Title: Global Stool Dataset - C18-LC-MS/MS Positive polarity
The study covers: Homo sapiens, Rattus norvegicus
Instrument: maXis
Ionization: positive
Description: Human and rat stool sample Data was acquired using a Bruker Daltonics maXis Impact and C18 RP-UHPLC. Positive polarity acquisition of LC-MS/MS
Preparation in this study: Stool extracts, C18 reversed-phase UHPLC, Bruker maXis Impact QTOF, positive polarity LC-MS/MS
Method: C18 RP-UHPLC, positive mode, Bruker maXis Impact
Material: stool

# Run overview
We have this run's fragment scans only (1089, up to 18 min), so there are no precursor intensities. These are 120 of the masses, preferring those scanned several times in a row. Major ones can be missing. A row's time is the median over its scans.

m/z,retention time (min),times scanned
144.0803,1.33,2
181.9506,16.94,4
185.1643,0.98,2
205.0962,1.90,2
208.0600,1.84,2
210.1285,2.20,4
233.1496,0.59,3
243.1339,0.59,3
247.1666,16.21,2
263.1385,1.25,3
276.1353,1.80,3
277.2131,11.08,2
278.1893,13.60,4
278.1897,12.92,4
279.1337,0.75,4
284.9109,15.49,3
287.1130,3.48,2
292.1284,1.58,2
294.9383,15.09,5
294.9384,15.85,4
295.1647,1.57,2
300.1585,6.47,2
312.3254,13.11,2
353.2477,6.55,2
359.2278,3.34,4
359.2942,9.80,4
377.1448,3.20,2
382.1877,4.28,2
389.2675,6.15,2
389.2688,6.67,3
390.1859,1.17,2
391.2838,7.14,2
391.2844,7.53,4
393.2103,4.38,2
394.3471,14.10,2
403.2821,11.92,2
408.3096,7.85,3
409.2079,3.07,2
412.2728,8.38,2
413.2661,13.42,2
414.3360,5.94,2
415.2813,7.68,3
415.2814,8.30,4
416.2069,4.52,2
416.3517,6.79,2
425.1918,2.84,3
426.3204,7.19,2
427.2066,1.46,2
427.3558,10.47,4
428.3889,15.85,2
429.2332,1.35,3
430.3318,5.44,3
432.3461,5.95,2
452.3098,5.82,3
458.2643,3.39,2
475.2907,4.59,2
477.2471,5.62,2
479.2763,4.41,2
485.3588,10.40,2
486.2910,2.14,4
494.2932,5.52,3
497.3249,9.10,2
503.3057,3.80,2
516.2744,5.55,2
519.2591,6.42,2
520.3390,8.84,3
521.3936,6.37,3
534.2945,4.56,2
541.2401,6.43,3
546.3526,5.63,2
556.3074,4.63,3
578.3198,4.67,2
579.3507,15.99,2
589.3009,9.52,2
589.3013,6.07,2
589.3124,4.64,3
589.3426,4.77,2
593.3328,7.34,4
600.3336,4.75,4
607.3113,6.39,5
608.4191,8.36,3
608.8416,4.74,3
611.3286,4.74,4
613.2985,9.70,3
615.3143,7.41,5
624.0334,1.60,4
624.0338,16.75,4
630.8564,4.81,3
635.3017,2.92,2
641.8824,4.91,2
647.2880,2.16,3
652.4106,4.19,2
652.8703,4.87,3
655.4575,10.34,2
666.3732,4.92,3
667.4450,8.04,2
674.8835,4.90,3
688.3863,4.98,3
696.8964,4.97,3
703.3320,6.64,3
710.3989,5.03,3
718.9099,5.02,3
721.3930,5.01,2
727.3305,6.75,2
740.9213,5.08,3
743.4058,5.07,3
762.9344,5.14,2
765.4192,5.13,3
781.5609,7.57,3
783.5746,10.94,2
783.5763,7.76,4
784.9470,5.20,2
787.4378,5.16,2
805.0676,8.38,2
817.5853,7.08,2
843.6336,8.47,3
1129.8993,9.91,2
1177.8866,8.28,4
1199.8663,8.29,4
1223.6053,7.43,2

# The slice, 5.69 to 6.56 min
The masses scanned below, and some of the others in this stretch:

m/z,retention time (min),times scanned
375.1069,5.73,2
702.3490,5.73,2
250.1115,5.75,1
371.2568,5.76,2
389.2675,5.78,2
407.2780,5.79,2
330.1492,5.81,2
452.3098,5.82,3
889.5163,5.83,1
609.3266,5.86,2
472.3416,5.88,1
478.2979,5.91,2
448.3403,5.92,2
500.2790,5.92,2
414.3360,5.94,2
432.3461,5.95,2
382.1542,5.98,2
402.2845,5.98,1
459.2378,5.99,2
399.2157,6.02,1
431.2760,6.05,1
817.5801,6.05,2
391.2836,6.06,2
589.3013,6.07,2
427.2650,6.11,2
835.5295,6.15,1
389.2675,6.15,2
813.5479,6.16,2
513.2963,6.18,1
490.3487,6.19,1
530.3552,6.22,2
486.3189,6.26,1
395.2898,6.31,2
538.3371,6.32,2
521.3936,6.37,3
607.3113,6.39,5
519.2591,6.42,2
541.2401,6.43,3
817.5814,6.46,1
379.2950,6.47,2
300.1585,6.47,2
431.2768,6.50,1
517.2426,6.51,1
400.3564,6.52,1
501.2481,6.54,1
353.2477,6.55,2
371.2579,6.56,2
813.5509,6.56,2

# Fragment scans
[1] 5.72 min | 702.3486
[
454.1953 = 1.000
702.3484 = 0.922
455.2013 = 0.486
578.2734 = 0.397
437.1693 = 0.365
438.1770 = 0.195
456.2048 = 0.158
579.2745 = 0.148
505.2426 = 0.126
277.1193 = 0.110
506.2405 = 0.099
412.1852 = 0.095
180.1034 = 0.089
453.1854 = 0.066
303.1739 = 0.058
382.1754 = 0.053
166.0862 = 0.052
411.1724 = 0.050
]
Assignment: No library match. Formula candidates: C41H47F3N3O4+ 0.83. Top candidate: [M+H]+ of C41H46F3N3O4. Under C41H47F3N3O4+: fragment formulas: 277.1193 C17H16F3+, 180.1034 C7H15FNO3+.

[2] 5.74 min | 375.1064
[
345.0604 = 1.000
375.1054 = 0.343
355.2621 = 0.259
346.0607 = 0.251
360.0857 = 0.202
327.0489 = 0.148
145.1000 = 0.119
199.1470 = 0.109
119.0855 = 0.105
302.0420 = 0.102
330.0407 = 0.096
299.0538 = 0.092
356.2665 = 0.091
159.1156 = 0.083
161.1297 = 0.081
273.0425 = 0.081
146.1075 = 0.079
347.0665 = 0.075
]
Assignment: Likely formula C19H18O8 ([M+H]+, ion C19H19O8+).
Fragment ions: 375.1054 C19H19O8+ (precursor) | 345.0604 C17H13O8+ (loss of C2H6) | 327.0489 C17H11O7+ | 302.0420 C15H10O7+• | 299.0538 C16H11O6+ (loss of C3H8O2) | 159.1156 C12H15+ | 145.1000 C11H13+ | 119.0855 C9H11+

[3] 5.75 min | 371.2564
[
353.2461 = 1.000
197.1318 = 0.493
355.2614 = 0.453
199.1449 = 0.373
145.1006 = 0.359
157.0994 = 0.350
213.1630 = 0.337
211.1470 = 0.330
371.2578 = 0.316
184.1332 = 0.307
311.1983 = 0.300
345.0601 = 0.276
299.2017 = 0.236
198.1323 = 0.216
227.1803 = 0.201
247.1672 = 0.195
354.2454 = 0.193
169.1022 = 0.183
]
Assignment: Ion formula C24H35O3+; adduct and structure open. May be an in-source fragment.

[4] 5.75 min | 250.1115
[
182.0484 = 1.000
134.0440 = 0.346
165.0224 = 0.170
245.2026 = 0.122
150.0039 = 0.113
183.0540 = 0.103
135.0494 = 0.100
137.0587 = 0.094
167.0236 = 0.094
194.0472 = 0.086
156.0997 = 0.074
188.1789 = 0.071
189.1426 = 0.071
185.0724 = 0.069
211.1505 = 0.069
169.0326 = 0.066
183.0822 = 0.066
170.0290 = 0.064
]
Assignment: Tentative composition C11H16N5S+.
Possible structures for C11H15N5S [M+H]+ (probability): N-(3-methylbut-2-enyl)-2-methylsulfanyl-7H-purin-6-amine, CSc1nc(NCC=C(C)C)c2[nH]cnc2n1 (0.23) | other (0.77)
Fragment ions: 182.0484 C6H8N5S+ (loss of C5H8) | 165.0224 C6H5N4S+ (loss of C5H11N)

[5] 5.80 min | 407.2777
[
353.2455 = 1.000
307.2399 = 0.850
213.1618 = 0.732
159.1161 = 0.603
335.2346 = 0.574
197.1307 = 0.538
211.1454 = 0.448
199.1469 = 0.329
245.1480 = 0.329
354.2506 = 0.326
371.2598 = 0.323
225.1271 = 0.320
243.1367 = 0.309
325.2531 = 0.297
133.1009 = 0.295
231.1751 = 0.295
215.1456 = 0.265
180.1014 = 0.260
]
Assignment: Ion formula C24H39O5+; adduct and structure open. A better scan would help confirm this.

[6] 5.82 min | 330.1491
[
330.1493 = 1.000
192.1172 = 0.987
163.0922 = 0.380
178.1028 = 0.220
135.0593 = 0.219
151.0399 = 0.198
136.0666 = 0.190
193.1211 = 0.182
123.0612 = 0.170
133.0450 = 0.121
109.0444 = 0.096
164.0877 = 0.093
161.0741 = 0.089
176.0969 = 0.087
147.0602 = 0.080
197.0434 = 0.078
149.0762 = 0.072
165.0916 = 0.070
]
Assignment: Paroxetine, Fc1ccc(C2CCNCC2COc2ccc3c(c2)OCO3)cc1; C19H20FNO3, [M+H]+. No standard was run. Class: Piperidines.
Possible structures for C19H20FNO3 [M+H]+ (probability): Paroxetine, Fc1ccc(C2CCNCC2COc2ccc3c(c2)OCO3)cc1 (0.97) | other (0.03)
Fragment ions: 330.1493 C19H21FNO3+ (precursor) | 192.1172 C12H15FN+ | 178.1028 C11H13FN+ | 165.0916 C7H14FO3+ | 163.0922 C11H12F+ | 149.0762 C10H10F+ | 147.0602 C10H8F+ | 135.0593 C9H8F+ | 133.0450 C9H6F+ | 109.0444 C7H6F+ fluorobenzyl

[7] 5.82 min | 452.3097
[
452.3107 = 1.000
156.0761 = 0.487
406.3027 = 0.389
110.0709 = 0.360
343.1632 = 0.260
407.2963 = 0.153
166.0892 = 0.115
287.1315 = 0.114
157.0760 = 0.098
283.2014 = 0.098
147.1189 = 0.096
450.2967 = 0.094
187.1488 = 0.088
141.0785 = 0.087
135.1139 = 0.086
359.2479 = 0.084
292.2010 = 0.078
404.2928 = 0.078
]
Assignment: Tentative composition C24H42N3O5+. A better scan would help confirm this.

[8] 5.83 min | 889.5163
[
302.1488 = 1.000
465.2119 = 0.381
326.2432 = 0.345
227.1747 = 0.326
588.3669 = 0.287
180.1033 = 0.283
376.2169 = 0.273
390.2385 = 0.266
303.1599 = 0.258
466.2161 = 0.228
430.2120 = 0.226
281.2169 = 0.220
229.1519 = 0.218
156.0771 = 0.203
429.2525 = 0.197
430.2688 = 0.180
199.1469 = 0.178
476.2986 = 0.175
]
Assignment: Tentative composition C47H69N8O9+.
Possible structures for C47H68N8O9 [M+H]+ (probability): CC(C)CC(N)C(=O)NC(CC(C)C)C(=O)NC(C(=O)NC(C(=O)NC(Cc1ccc(O)cc1)C(=O)N1CCCC1C(=O)NC(Cc1c[nH]c2ccccc12)C(=O)O)C(C)C)C(C)C (0.23) | other (0.77)
Fragment ions: 430.2120 C26H28N3O3+ | 376.2169 C15H30N5O6+ | 326.2432 C17H32N3O3+ | 302.1488 C16H20N3O3+ | 281.2169 C11H29N4O4+ | 227.1747 C12H23N2O2+ | 199.1469 C15H19+ | 156.0771 C6H10N3O2+

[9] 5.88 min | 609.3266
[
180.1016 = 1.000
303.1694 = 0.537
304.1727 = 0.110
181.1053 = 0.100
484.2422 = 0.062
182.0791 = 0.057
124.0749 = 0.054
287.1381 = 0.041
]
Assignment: Likely formula C33H44N4O7 ([M+H]+, ion C33H45N4O7+). Class: Tetrapyrroles and derivatives.
Fragment ions: 484.2422 C26H34N3O6+ | 303.1694 C17H23N2O3+ | 287.1381 C16H19N2O3+ | 180.1016 C10H14NO2+ | 124.0749 C7H10NO+

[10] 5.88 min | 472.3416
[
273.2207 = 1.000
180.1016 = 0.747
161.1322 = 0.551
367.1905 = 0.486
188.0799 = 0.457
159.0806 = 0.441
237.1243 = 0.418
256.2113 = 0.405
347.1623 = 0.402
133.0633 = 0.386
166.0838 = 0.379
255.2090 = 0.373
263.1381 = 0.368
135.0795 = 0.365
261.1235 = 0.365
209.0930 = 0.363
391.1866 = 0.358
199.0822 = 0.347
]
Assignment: Tentative composition C29H46NO4+. Much of the strong signal is not assigned to this ion.

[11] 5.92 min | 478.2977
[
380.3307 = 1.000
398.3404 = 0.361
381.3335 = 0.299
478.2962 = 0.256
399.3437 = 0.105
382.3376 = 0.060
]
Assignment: Tentative composition C27H44NO4S+. Class: Steroids and steroid derivatives.
Fragment ions: 478.2962 C27H44NO4S+ (precursor) | 398.3404 C27H44NO+ (loss of SO3) | 380.3307 C27H42N+ (loss of H2O4S)

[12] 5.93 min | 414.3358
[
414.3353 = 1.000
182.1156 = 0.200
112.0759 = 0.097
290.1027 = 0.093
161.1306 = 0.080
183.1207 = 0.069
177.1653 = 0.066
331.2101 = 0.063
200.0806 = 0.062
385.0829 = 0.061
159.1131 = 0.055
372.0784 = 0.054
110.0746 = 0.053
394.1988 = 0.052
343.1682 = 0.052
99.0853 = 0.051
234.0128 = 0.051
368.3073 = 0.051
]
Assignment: Tentative composition C27H44NO2+.

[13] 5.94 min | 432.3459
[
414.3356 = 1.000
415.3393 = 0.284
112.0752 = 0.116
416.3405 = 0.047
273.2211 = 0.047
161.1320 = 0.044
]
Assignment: Tentatively CC1CNC2C(C)C3C(CC4C5CCC6CC(O)CCC6(C)C5CCC43C)OC2(O)C1 or a related isomer (C27H45NO3, [M+H]+). Class: Steroids and steroid derivatives.
Possible structures for C27H45NO3 [M+H]+ (probability): CC1CNC2C(C)C3C(CC4C5CCC6CC(O)CCC6(C)C5CCC43C)OC2(O)C1 (0.35) | CC1CNC2(CC1O)OC1CC3C4CCC5CC(O)CCC5(C)C4CCC3(C)C1C2C (0.06) | Peimine, CC1CCC2N(C1)CC1C3CC4C(CC(O)C5CC(O)CCC54C)C3CCC1C2(C)O (0.03) | other (0.56)
Fragment ions: 414.3356 C27H44NO2+ (loss of H2O) | 273.2211 C19H29O+ | 161.1320 C12H17+ | 112.0752 C6H10NO+

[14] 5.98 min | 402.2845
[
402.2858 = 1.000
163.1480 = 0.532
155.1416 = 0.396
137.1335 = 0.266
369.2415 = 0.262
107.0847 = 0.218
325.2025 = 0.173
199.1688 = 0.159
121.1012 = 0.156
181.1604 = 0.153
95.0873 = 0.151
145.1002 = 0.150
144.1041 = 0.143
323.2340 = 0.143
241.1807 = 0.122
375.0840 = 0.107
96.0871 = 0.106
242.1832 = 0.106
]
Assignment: Ion formula C21H40NO6+; adduct and structure open. A better scan would help confirm this.

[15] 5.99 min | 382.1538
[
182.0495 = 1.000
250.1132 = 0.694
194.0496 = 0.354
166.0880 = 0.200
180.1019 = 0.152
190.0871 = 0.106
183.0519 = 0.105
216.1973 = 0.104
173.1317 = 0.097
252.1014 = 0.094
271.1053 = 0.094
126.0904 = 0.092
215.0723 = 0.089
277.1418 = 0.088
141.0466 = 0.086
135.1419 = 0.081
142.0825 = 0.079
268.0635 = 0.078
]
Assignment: Likely formula C16H23N5O4S ([M+H]+, ion C16H24N5O4S+). Class: Purine nucleosides.
Possible structures for C16H23N5O4S [M+H]+ (probability): CSc1nc(NCC=C(C)C)c2ncn(C3OC(CO)C(O)C3O)c2n1 (0.48) | C=C(C)CCNc1nc(SC)nc2c1ncn2C1OC(CO)C(O)C1O (0.07) | other (0.45)
Fragment ions: 252.1014 C8H18N3O4S+ | 250.1132 C13H18N2OS+• | 215.0723 C10H15O3S+ | 194.0496 C7H8N5S+ | 182.0495 C6H8N5S+ | 180.1019 C10H14NO2+ | 173.1317 C13H17+ | 126.0904 C7H12NO+

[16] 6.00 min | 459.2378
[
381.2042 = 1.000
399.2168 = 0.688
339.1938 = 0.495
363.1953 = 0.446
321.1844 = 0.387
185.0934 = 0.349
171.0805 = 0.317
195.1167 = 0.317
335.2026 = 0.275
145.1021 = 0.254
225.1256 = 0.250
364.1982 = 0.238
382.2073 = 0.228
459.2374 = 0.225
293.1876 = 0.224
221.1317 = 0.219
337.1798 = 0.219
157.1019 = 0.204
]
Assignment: Likely formula C26H34O7 ([M+H]+, ion C26H35O7+).
Possible structures for C26H34O7 [M+H]+ (probability): CC(=O)OC1CCC2(C)C(CCC3C2C(O)C(=O)C2(C)C(c4ccc(=O)oc4)CCC32O)C1 (0.07) | CC(=O)OC1CC2(O)C3CCC4CC(O)CCC4(C)C3CC(=O)C2(C)C1c1ccc(=O)oc1 (0.03) | other (0.90)
Fragment ions: 459.2374 C26H35O7+ (precursor) | 399.2168 C24H31O5+ (loss of C2H4O2) | 381.2042 C24H29O4+ (loss of C2H6O3) | 363.1953 C24H27O3+ | 339.1938 C22H27O3+ | 337.1798 C22H25O3+ | 321.1844 C22H25O2+ | 293.1876 C21H25O+ | 225.1256 C16H17O+ | 221.1317 C17H17+ | 195.1167 C15H15+ | 171.0805 C12H11O+

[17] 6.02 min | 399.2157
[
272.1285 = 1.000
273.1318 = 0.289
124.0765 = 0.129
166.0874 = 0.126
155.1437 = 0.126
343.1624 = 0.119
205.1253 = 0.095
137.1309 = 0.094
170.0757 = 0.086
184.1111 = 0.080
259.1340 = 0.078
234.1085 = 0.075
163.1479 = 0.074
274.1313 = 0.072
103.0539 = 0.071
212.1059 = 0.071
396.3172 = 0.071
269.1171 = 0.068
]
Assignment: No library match. No confident formula. Small ions: 163.1479 C12H19+, 103.0539 C8H7+.

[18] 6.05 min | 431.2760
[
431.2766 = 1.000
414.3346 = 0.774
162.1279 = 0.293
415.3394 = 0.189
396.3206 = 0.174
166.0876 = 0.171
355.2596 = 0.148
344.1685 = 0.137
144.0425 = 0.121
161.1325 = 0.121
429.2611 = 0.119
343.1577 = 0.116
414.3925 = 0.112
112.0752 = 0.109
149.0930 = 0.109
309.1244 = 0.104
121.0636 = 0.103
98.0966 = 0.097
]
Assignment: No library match. No confident formula. Small ions: 162.1279 C11H16N+, 161.1325 C12H17+, 98.0966 C6H12N+.

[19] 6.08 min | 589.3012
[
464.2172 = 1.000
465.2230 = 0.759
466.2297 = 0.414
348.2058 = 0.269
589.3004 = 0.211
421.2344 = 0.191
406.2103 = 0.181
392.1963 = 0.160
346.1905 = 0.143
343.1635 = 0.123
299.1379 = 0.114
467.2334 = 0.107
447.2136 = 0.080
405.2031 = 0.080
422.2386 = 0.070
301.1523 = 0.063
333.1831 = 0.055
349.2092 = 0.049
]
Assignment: Likely formula C33H40N4O6 ([M+H]+, ion C33H41N4O6+). Class: Tetrapyrroles and derivatives.
Possible structures for C33H40N4O6 [M+H]+ (probability): CC=C1C(=CC2=NC(=Cc3[nH]c(CC4NC(=O)C(CC)=C4C)c(C)c3CCC(=O)O)C(CCC(=O)O)=C2C)NC(=O)C1C (in silico) (0.13) | other (0.87)
Fragment ions: 589.3004 C33H41N4O6+ (precursor) | 466.2297 C26H32N3O5+ | 465.2230 C28H33O6+ | 464.2172 C26H30N3O5+ | 406.2103 C24H28N3O3+ | 392.1963 C23H26N3O3+ | 348.2058 C22H26N3O+ | 346.1905 C22H24N3O+ | 343.1635 C19H23N2O4+ | 333.1831 C23H25O2+ | 301.1523 C17H21N2O3+ | 299.1379 C17H19N2O3+

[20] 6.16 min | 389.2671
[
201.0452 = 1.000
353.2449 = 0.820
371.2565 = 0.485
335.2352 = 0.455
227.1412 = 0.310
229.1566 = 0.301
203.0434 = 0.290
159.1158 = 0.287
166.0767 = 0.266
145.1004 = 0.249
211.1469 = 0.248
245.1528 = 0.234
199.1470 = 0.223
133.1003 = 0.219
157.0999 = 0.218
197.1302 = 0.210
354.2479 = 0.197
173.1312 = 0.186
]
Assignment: Ion formula C24H37O4+; adduct and structure open. Class: Steroids and steroid derivatives.
Fragment ions: 371.2565 C24H35O3+ (loss of H2O) | 353.2449 C24H33O2+ (loss of 2 H2O) | 335.2352 C24H31O+ (loss of 3 H2O) | 245.1528 C16H21O2+ | 227.1412 C16H19O+ | 211.1469 C16H19+ | 199.1470 C15H19+ | 173.1312 C13H17+ | 166.0767 C13H10+• | 159.1158 C12H15+ | 157.0999 C12H13+ | 145.1004 C11H13+ | 133.1003 C10H13+

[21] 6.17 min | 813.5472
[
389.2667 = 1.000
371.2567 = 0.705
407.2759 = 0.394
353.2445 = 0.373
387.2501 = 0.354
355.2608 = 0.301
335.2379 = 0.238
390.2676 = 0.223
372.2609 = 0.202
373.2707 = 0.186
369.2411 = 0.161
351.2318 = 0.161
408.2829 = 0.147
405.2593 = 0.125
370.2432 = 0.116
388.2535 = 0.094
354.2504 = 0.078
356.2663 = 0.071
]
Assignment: Tentative composition C48H77O10+. A better scan would help confirm this.
Fragment ions: 407.2759 C24H39O5+ | 389.2667 C24H37O4+ | 387.2501 C24H35O4+ | 373.2707 C24H37O3+ | 371.2567 C24H35O3+ | 369.2411 C24H33O3+ | 355.2608 C24H35O2+ | 353.2445 C24H33O2+ | 351.2318 C24H31O2+ | 335.2379 C24H31O+

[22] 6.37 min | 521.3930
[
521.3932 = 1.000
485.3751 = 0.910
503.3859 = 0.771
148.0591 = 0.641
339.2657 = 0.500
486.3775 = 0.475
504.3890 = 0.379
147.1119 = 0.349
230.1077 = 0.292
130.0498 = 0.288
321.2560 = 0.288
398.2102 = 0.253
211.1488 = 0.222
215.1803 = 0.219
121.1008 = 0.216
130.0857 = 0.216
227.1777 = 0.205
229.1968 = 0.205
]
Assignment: Ion formula C30H53N2O5+; adduct and structure open. Class: Steroids and steroid derivatives.
Possible structures for C30H52N2O5 [M+H]+ (probability): Lys-CDCA, CC(CCC(=O)NC(CCCCN)C(=O)O)C1CCC2C3C(O)CC4CC(O)CCC4(C)C3CCC12C (0.07) | CC(CCC(=O)NCCCCC(N)C(=O)O)C1CCC2C3CCC4CC(O)CCC4(C)C3CC(O)C12C (0.06) | CC(CCC(=O)NCCCCC(N)C(=O)O)C1CCC2C3C(O)CC4CC(O)CCC4(C)C3CCC12C (in silico) (0.05) | CC(CCC(=O)NCCCCC(N)C(=O)O)C1CCC2C3CC(O)C4CC(O)CCC4(C)C3CCC12C (in silico) (0.03) | other (0.79)
Fragment ions: 521.3932 C30H53N2O5+ (precursor) | 486.3775 C30H50N2O3+• | 485.3751 C30H49N2O3+ (loss of 2 H2O) | 230.1077 C18H14+• | 227.1777 C17H23+ | 148.0591 C5H10NO4+ | 147.1119 C6H15N2O2+ | 130.0857 C6H12NO2+ | 130.0498 C5H8NO3+ | 121.1008 C9H13+

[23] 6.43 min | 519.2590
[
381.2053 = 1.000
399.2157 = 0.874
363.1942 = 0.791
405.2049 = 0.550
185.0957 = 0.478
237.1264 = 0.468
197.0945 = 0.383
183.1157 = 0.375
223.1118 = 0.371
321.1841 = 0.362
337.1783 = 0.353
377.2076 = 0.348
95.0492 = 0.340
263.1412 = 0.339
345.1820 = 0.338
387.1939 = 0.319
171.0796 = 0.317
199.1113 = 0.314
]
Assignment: Likely formula C28H38O9 ([M+H]+, ion C28H39O9+).
Possible structures for C28H38O9 [M+H]+ (probability): CC(=O)OC1CC(=O)OC(C)(C)C2CC(O)C3(C)C4C(=O)CC(c5ccoc5)C4(C)C(O)C(O)C3C12C (0.09) | CC(=O)OC1CC2C(C)(C)OC(=O)CC(O)C2(C)C2C(O)C(O)C3(C)C(c4ccoc4)CC(=O)C3C12C (in silico) (0.09) | other (0.82)
Fragment ions: 405.2049 C26H29O4+ | 399.2157 C24H31O5+ | 387.1939 C26H27O3+ | 381.2053 C24H29O4+ | 337.1783 C22H25O3+ | 321.1841 C22H25O2+ | 263.1412 C19H19O+ | 237.1264 C17H17O+ | 223.1118 C16H15O+ | 199.1113 C14H15O+ | 197.0945 C14H13O+ | 185.0957 C13H13O+ | 183.1157 C14H15+ | 171.0796 C12H11O+ | 95.0492 C6H7O+

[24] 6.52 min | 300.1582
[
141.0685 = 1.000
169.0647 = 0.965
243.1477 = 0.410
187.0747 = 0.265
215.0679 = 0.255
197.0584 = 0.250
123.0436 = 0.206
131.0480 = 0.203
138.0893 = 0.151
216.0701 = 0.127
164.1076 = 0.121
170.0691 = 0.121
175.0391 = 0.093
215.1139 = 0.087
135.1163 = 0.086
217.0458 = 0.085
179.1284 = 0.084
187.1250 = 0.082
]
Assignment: Ion formula C18H22NO3+; adduct and structure open.
Fragment ions: 197.0584 C13H9O2+ | 187.0747 C12H11O2+ | 175.0391 C10H7O3+ | 169.0647 C12H9O+ | 141.0685 C11H9+ | 135.1163 C10H15+ | 131.0480 C9H7O+ | 123.0436 C7H7O2+

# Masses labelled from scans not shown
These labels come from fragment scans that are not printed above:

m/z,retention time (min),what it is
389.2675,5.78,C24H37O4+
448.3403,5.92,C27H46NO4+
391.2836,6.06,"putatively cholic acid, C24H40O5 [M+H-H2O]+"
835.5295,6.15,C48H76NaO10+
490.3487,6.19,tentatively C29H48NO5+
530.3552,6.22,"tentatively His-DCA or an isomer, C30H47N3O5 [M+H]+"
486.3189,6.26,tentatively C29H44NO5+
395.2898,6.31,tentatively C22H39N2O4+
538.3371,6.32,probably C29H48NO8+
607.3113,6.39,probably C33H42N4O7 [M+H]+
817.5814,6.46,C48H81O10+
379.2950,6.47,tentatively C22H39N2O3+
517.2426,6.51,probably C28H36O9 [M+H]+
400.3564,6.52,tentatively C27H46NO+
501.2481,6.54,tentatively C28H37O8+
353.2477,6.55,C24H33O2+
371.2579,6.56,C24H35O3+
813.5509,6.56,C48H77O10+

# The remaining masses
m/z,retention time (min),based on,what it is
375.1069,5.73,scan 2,probably C19H18O8 [M+H]+
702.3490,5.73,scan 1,unknown
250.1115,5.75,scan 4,tentatively C11H16N5S+
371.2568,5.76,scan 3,probably C24H35O3+
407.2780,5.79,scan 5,probably C24H39O5+
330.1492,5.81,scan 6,"Paroxetine, C19H20FNO3 [M+H]+"
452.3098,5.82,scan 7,tentatively C24H42N3O5+
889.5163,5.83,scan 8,tentatively C47H69N8O9+
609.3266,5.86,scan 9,probably C33H44N4O7 [M+H]+
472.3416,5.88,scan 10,tentatively C29H46NO4+ (the spectrum may be mixed)
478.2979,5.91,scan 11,tentatively C27H44NO4S+
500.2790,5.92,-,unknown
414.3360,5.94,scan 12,tentatively C27H44NO2+
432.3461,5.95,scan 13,"tentatively CC1CNC2C(C)C3C(CC4C5CCC6CC(O)CCC6(C)C5CCC43C)OC2(O)C1 or an isomer, C27H45NO3 [M+H]+"
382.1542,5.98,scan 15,probably C16H23N5O4S [M+H]+
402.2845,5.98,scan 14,probably C21H40NO6+
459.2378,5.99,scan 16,probably C26H34O7 [M+H]+
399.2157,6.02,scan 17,unknown
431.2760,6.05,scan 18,unknown
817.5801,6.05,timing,probably [2M+H]+ of the molecule that gives 391.2836 (putatively cholic acid)
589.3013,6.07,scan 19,probably C33H40N4O6 [M+H]+
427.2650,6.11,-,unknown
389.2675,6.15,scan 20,C24H37O4+
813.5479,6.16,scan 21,tentatively C48H77O10+
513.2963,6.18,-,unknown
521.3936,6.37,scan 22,C30H53N2O5+
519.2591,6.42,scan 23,probably C28H38O9 [M+H]+
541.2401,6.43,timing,probably [M+Na]+ of the molecule that gives 519.2591 (C28H38O9)
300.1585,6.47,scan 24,C18H22NO3+
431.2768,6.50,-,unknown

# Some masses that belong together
- At 6.06 min, 2 masses probably come from one molecule, putatively cholic acid (C24H40O5): 391.2836 [M+H-H2O]+ and 817.5801 [2M+H]+.
- At 6.42 min, 2 masses probably come from one molecule, C28H38O9: 519.2591 [M+H]+ and 541.2401 [M+Na]+.